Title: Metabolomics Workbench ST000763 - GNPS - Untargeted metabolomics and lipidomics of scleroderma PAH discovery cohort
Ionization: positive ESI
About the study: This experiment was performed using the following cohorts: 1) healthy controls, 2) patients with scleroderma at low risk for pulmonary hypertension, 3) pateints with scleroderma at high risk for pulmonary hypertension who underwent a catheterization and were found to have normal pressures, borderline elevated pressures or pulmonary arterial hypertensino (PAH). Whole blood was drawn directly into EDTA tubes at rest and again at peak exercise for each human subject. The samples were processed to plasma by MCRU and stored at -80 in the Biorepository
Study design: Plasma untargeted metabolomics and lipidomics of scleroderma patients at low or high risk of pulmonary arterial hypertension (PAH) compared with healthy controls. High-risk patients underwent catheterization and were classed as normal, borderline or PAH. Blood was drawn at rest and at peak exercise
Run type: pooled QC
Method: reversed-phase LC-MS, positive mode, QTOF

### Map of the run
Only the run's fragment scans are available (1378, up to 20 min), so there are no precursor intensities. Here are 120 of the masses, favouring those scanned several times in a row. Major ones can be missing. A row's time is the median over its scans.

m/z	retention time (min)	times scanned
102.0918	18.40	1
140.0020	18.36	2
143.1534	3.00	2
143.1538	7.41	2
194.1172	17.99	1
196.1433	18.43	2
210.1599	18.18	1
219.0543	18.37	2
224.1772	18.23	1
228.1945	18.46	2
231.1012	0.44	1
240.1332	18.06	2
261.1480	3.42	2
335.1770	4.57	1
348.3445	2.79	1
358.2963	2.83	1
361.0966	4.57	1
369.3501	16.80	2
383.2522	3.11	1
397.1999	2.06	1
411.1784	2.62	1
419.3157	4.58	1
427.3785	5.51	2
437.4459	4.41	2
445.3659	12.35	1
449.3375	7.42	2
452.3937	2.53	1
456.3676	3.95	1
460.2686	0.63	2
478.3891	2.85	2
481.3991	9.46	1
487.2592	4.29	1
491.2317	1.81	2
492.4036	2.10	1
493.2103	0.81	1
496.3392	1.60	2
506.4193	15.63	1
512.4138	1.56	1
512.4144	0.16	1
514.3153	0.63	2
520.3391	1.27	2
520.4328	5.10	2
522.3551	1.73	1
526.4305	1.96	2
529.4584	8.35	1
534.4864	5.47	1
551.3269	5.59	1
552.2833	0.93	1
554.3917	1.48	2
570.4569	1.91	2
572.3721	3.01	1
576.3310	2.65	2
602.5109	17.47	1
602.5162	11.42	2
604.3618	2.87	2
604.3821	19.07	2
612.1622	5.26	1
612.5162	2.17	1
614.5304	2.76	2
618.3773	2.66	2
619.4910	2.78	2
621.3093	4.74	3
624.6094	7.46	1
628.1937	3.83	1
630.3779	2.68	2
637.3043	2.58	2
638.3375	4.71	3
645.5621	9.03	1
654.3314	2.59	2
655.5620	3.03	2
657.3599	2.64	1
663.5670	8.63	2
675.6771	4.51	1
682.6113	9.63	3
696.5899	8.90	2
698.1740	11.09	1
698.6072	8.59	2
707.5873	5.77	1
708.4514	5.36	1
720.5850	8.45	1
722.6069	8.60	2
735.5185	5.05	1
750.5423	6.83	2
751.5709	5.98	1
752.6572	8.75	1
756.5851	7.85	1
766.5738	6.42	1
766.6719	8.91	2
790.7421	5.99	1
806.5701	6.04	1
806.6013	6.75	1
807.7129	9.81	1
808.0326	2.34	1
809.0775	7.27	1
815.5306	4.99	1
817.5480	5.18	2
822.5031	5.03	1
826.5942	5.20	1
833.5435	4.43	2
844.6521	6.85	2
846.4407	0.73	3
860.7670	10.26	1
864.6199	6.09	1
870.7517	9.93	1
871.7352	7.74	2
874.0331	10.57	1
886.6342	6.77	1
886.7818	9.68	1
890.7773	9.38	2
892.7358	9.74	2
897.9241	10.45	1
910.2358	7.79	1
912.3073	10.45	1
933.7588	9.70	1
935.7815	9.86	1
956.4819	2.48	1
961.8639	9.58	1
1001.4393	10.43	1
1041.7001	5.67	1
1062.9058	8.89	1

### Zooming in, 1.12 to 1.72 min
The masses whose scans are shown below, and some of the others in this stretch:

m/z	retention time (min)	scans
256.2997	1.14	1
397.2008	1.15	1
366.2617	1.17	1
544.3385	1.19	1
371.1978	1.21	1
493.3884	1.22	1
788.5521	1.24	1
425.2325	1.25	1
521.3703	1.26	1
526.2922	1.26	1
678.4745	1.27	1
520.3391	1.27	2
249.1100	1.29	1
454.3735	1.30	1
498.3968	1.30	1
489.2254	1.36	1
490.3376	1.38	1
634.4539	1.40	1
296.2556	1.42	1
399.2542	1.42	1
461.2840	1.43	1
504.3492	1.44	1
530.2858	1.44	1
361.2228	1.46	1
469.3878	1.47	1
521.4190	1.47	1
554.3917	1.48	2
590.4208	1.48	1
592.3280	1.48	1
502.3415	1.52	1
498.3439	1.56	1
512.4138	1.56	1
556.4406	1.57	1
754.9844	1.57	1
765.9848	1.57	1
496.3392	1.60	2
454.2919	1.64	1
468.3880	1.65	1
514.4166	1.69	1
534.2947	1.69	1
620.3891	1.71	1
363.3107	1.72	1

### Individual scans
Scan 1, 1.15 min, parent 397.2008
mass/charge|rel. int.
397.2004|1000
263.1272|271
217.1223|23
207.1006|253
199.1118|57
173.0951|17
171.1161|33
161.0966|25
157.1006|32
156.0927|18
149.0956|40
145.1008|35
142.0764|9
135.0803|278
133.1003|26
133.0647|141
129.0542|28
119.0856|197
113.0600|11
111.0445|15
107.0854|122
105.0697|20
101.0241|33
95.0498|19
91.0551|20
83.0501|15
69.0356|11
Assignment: Tentative composition C24H29O5+.
Structure candidates for C24H30O6 [M+H-H2O]+, most likely first: Dimethyldibenzylidene sorbitol, Cc1ccc(C2OC3COC(c4ccc(C)c(C)c4)OC3C(C(O)CO)O2)cc1C, p=0.10 | Cc1cc(C)cc(C2OC3COC(c4cc(C)cc(C)c4)OC3C(C(O)CO)O2)c1, p=0.03 | not listed, p=0.87
Fragment ions: 91.0551 = C7H7+ | 95.0498 = C6H7O+ | 101.0241 = C4H5O3+ | 105.0697 = C8H9+ | 107.0854 = C8H11+ | 111.0445 = C6H7O2+ | 119.0856 = C9H11+ | 129.0542 = C6H9O3+ | 133.0647 = C9H9O+ | 133.1003 = C10H13+ | 135.0803 = C9H11O+ | 145.1008 = C11H13+ | 149.0956 = C10H13O+ | 157.1006 = C12H13+ | 161.0966 = C11H13O+ | 171.1161 = C13H15+ | 173.0951 = C12H13O+ | 199.1118 = C14H15O+ | 207.1006 = C12H15O3+ | 217.1223 = C14H17O2+ | 263.1272 = C15H19O4+ | 397.2004 = C24H29O5+ precursor

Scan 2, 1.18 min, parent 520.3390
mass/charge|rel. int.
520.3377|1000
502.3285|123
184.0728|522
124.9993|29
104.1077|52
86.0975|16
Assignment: lysophosphatidylcholine; LPC 18:2; C26H50NO7P; [M+H]+.
Fragment ions: 104.1077 = C5H14NO+ | 124.9993 = C2H6O4P+ | 184.0728 = C5H15NO4P+ | 502.3285 = C26H49NO6P+ loss of H2O | 520.3377 = C26H51NO7P+ precursor

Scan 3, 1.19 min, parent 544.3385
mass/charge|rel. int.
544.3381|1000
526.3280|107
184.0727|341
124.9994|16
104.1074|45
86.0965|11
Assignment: [M+H]+ of LPC 20:4, C28H50NO7P (rule-based lipid annotation). Double-bond position and branching are not determined.
Fragment ions: 104.1074 = C5H14NO+ | 124.9994 = C2H6O4P+ | 184.0727 = C5H15NO4P+ | 526.3280 = C28H49NO6P+ loss of H2O | 544.3381 = C28H51NO7P+ precursor

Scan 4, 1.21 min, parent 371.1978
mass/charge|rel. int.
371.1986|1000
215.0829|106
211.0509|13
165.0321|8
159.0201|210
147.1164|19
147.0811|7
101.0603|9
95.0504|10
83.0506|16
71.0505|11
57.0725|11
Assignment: Likely metal adduct ion.

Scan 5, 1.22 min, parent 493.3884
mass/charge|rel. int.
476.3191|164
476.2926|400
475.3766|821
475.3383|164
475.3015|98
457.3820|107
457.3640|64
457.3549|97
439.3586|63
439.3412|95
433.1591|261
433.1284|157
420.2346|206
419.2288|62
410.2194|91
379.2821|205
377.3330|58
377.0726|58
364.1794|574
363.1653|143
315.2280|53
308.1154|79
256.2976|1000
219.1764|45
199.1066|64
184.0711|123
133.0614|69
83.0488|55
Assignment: Tentative composition C30H53O5+.

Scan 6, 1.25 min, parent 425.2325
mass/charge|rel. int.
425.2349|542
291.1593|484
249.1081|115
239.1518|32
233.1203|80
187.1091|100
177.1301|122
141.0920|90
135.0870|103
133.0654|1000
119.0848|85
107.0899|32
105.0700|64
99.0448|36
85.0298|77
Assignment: Fragments with one fitting formula: 119.0848 C9H11+, 105.0700 C8H9+.

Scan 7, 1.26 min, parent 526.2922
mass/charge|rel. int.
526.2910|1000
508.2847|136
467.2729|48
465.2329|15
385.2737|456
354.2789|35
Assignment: Level 3: LPE 22:6 | C27H44NO7P | [M+H]+. Double-bond position and branching are not determined.
Fragment ions: 385.2737 = C25H37O3+ | 508.2847 = C27H43NO6P+ loss of H2O | 526.2910 = C27H45NO7P+ precursor

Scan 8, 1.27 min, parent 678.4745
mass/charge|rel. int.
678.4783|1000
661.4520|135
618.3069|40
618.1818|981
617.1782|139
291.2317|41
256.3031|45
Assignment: Tentative composition C35H68NO11+.

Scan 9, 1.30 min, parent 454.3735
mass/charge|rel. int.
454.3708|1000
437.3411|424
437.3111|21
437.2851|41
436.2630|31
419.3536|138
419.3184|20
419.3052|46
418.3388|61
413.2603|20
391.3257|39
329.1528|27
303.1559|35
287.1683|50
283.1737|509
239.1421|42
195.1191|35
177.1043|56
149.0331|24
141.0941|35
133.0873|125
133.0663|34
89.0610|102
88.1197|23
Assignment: Tentative composition C23H52NO7+. A better scan would help confirm this.

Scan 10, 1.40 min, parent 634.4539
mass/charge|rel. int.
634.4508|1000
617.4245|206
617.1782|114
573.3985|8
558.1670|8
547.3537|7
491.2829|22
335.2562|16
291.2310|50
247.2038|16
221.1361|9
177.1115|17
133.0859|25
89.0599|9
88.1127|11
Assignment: [M+NH4]+ of C33H60O10, probably Nonoxynol-9, CCCCCCCCCc1ccc(OCCOCCOCCOCCOCCOCCOCCOCCOCCO)cc1.
Structure candidates for C33H60O10 [M+NH4]+, most likely first: Nonoxynol-9, CCCCCCCCCc1ccc(OCCOCCOCCOCCOCCOCCOCCOCCOCCO)cc1, p=0.73 | CCC(C)CCC(CC)c1ccc(OCCOCCOCCOCCOCCOCCOCCOCCOCCO)cc1, p=0.06 | CCC(C)CC(C)(CC)c1ccc(OCCOCCOCCOCCOCCOCCOCCOCCOCCO)cc1, p=0.05 | CCCCCCC(C)(C)c1ccc(OCCOCCOCCOCCOCCOCCOCCOCCOCCO)cc1, p=0.04 | not listed, p=0.12
Fragment ions: 89.0599 = C4H9O2+ (piece *CCOCCO) | 133.0859 = C6H13O3+ (piece *CCOCCOCCO) | 177.1115 = C8H17O4+ (piece *CCOCCOCCOCCO) | 291.2310 = C19H31O2+ (piece *CCOCCOc1ccc(CCCCCCCCC)cc1) | 335.2562 = C21H35O3+ (piece *CCOCCOCCOc1ccc(CCCCCCCCC)cc1) | 491.2829 = C24H43O10+ (piece *c1ccc(OCCOCCOCCOCCOCCOCCOCCOCCOCCO)cc1) | 617.4245 = C33H61O10+ loss of NH3 | 634.4508 = C33H64NO10+ precursor

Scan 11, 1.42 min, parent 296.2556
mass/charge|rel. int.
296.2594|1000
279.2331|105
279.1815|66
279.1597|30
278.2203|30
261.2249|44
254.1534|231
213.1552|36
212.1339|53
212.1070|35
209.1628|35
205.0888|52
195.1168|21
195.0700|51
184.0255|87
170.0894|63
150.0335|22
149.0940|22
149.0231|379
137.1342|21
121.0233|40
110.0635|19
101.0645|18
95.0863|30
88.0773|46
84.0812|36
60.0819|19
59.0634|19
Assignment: Fragments with one fitting formula: 95.0863 C7H11+, 84.0812 C5H10N+.

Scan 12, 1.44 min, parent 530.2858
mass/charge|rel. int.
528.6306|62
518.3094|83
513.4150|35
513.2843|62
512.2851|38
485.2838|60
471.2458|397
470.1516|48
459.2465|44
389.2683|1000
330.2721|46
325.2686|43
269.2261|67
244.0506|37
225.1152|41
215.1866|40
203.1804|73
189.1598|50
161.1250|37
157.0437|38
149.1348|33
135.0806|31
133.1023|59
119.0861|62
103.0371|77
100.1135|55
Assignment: Tentative composition C26H45NO8P+. A better scan would help confirm this.
Fragment ions: 119.0861 = C9H11+ | 203.1804 = C15H23+ | 269.2261 = C20H29+ | 389.2683 = C24H37O4+

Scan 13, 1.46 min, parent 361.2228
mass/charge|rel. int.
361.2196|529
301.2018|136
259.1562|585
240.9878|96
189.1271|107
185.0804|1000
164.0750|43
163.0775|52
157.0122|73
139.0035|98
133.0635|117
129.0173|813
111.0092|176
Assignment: Precursor loses C2H4O2 to 301.2018. Formula candidates: C19H29N4O3+, score 0.21.

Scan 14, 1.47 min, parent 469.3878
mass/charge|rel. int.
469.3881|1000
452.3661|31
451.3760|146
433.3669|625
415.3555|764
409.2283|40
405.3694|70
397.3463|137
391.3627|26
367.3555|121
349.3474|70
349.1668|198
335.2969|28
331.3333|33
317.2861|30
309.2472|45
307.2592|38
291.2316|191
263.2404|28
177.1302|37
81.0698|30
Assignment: Ion C28H53O5+, likely [M+H]+ of C28H52O5; structure open.
Fragment ions: 349.3474 = C24H45O+ | 367.3555 = C24H47O2+ | 397.3463 = C28H45O+ | 415.3555 = C28H47O2+ loss of 3 H2O | 433.3669 = C28H49O3+ loss of 2 H2O | 451.3760 = C28H51O4+ loss of H2O | 469.3881 = C28H53O5+ precursor

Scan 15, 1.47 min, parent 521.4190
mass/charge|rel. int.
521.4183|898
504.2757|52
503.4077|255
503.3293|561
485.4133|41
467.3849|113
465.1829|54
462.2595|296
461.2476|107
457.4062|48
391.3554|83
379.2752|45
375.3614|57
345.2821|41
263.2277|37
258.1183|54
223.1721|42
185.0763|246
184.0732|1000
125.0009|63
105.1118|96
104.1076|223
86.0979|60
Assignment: Precursor loses H2O to 503.4077. Fragments with one fitting formula: 104.1076 C5H14NO+.

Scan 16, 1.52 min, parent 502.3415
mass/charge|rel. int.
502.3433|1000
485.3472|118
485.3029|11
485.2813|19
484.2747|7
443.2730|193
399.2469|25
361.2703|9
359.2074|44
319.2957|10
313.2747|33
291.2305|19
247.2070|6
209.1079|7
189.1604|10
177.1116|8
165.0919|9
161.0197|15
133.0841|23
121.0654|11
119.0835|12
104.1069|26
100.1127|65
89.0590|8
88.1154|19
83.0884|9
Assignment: Fragments with one fitting formula: 121.0654 C8H9O+, 104.1069 C5H14NO+, 100.1127 C6H14N+.

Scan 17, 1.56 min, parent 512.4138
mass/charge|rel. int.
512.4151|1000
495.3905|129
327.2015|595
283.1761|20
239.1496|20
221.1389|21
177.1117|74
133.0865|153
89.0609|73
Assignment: Ion C26H58NO8+, likely [M+NH4]+ of C26H54O8; structure open. Class: Organooxygen compounds.
Structure candidates for C26H54O8 [M+NH4]+, most likely first: Dodecylheptaglycol, CCCCCCCCCCCCOCCOCCOCCOCCOCCOCCOCCO, p=0.18 | CCCCCCCCCCC(C)OCCOCCOCCOCCOCCOCCOCCO (in silico), p=0.07 | CCCCCCCC(CCCC)OCCOCCOCCOCCOCCOCCOCCO, p=0.06 | not listed, p=0.69
Fragment ions: 133.0865 = C6H13O3+ | 177.1117 = C8H17O4+ | 327.2015 = C14H31O8+ | 495.3905 = C26H55O8+ loss of NH3 | 512.4151 = C26H58NO8+ precursor

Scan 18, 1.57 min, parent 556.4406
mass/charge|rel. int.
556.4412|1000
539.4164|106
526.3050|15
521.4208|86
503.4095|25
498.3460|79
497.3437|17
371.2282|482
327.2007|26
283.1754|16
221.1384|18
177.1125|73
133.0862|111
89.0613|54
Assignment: Tentatively Octaethylene glycol monododecyl ether, CCCCCCCCCCCCOCCOCCOCCOCCOCCOCCOCCOCCO or a related isomer (C28H58O9, [M+NH4]+). Class: Organooxygen compounds.
Fragment ions: 133.0862 = C6H13O3+ | 177.1125 = C8H17O4+ | 327.2007 = C14H31O8+ | 371.2282 = C16H35O9+ | 539.4164 = C28H59O9+ loss of NH3 | 556.4412 = C28H62NO9+ precursor

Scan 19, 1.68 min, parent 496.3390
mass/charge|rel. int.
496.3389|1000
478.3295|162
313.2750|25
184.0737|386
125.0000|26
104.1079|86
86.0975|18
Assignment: LPC 16:0, C24H50NO7P, [M+H]+; lysophosphatidylcholine by its class-specific fragments. The spectrum gives chain length, not branching or attachment site.
Fragment ions: 104.1079 = C5H14NO+ | 125.0000 = C2H6O4P+ | 184.0737 = C5H15NO4P+ | 313.2750 = C19H37O3+ | 478.3295 = C24H49NO6P+ loss of H2O | 496.3389 = C24H51NO7P+ precursor

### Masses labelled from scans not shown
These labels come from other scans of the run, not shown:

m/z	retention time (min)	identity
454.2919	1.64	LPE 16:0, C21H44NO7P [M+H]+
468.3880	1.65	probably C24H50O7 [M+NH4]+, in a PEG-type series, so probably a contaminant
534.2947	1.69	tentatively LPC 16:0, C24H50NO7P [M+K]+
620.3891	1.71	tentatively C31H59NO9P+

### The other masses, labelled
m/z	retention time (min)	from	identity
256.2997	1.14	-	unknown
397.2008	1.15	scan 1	tentatively C24H29O5+
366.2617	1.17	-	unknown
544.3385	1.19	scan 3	LPC 20:4, C28H50NO7P [M+H]+
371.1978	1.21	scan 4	probably a metal adduct ion
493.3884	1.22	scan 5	tentatively C30H53O5+
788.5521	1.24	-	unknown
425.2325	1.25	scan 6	unknown
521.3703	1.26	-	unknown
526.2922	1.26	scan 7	LPE 22:6, C27H44NO7P [M+H]+
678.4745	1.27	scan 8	tentatively C35H68NO11+
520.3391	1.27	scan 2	LPC 18:2, C26H50NO7P [M+H]+
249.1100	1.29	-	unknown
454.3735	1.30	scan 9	tentatively C23H52NO7+
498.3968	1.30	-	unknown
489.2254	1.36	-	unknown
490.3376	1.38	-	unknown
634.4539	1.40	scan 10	likely Nonoxynol-9, C33H60O10 [M+NH4]+, usually a lab contaminant
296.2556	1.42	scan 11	unknown
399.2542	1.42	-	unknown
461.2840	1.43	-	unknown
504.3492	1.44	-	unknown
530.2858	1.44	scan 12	tentatively C26H45NO8P+
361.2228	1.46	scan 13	unknown
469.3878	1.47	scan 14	probably C28H52O5 [M+H]+
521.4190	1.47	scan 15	unknown
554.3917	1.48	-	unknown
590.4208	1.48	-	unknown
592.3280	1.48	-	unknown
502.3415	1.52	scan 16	unknown
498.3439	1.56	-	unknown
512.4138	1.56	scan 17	probably C26H54O8 [M+NH4]+, in a PEG-type series, so probably a contaminant
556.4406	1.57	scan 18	tentatively Octaethylene glycol monododecyl ether or an isomer, C28H58O9 [M+NH4]+, usually a lab contaminant
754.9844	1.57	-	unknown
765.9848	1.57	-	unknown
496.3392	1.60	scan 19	LPC 16:0, C24H50NO7P [M+H]+
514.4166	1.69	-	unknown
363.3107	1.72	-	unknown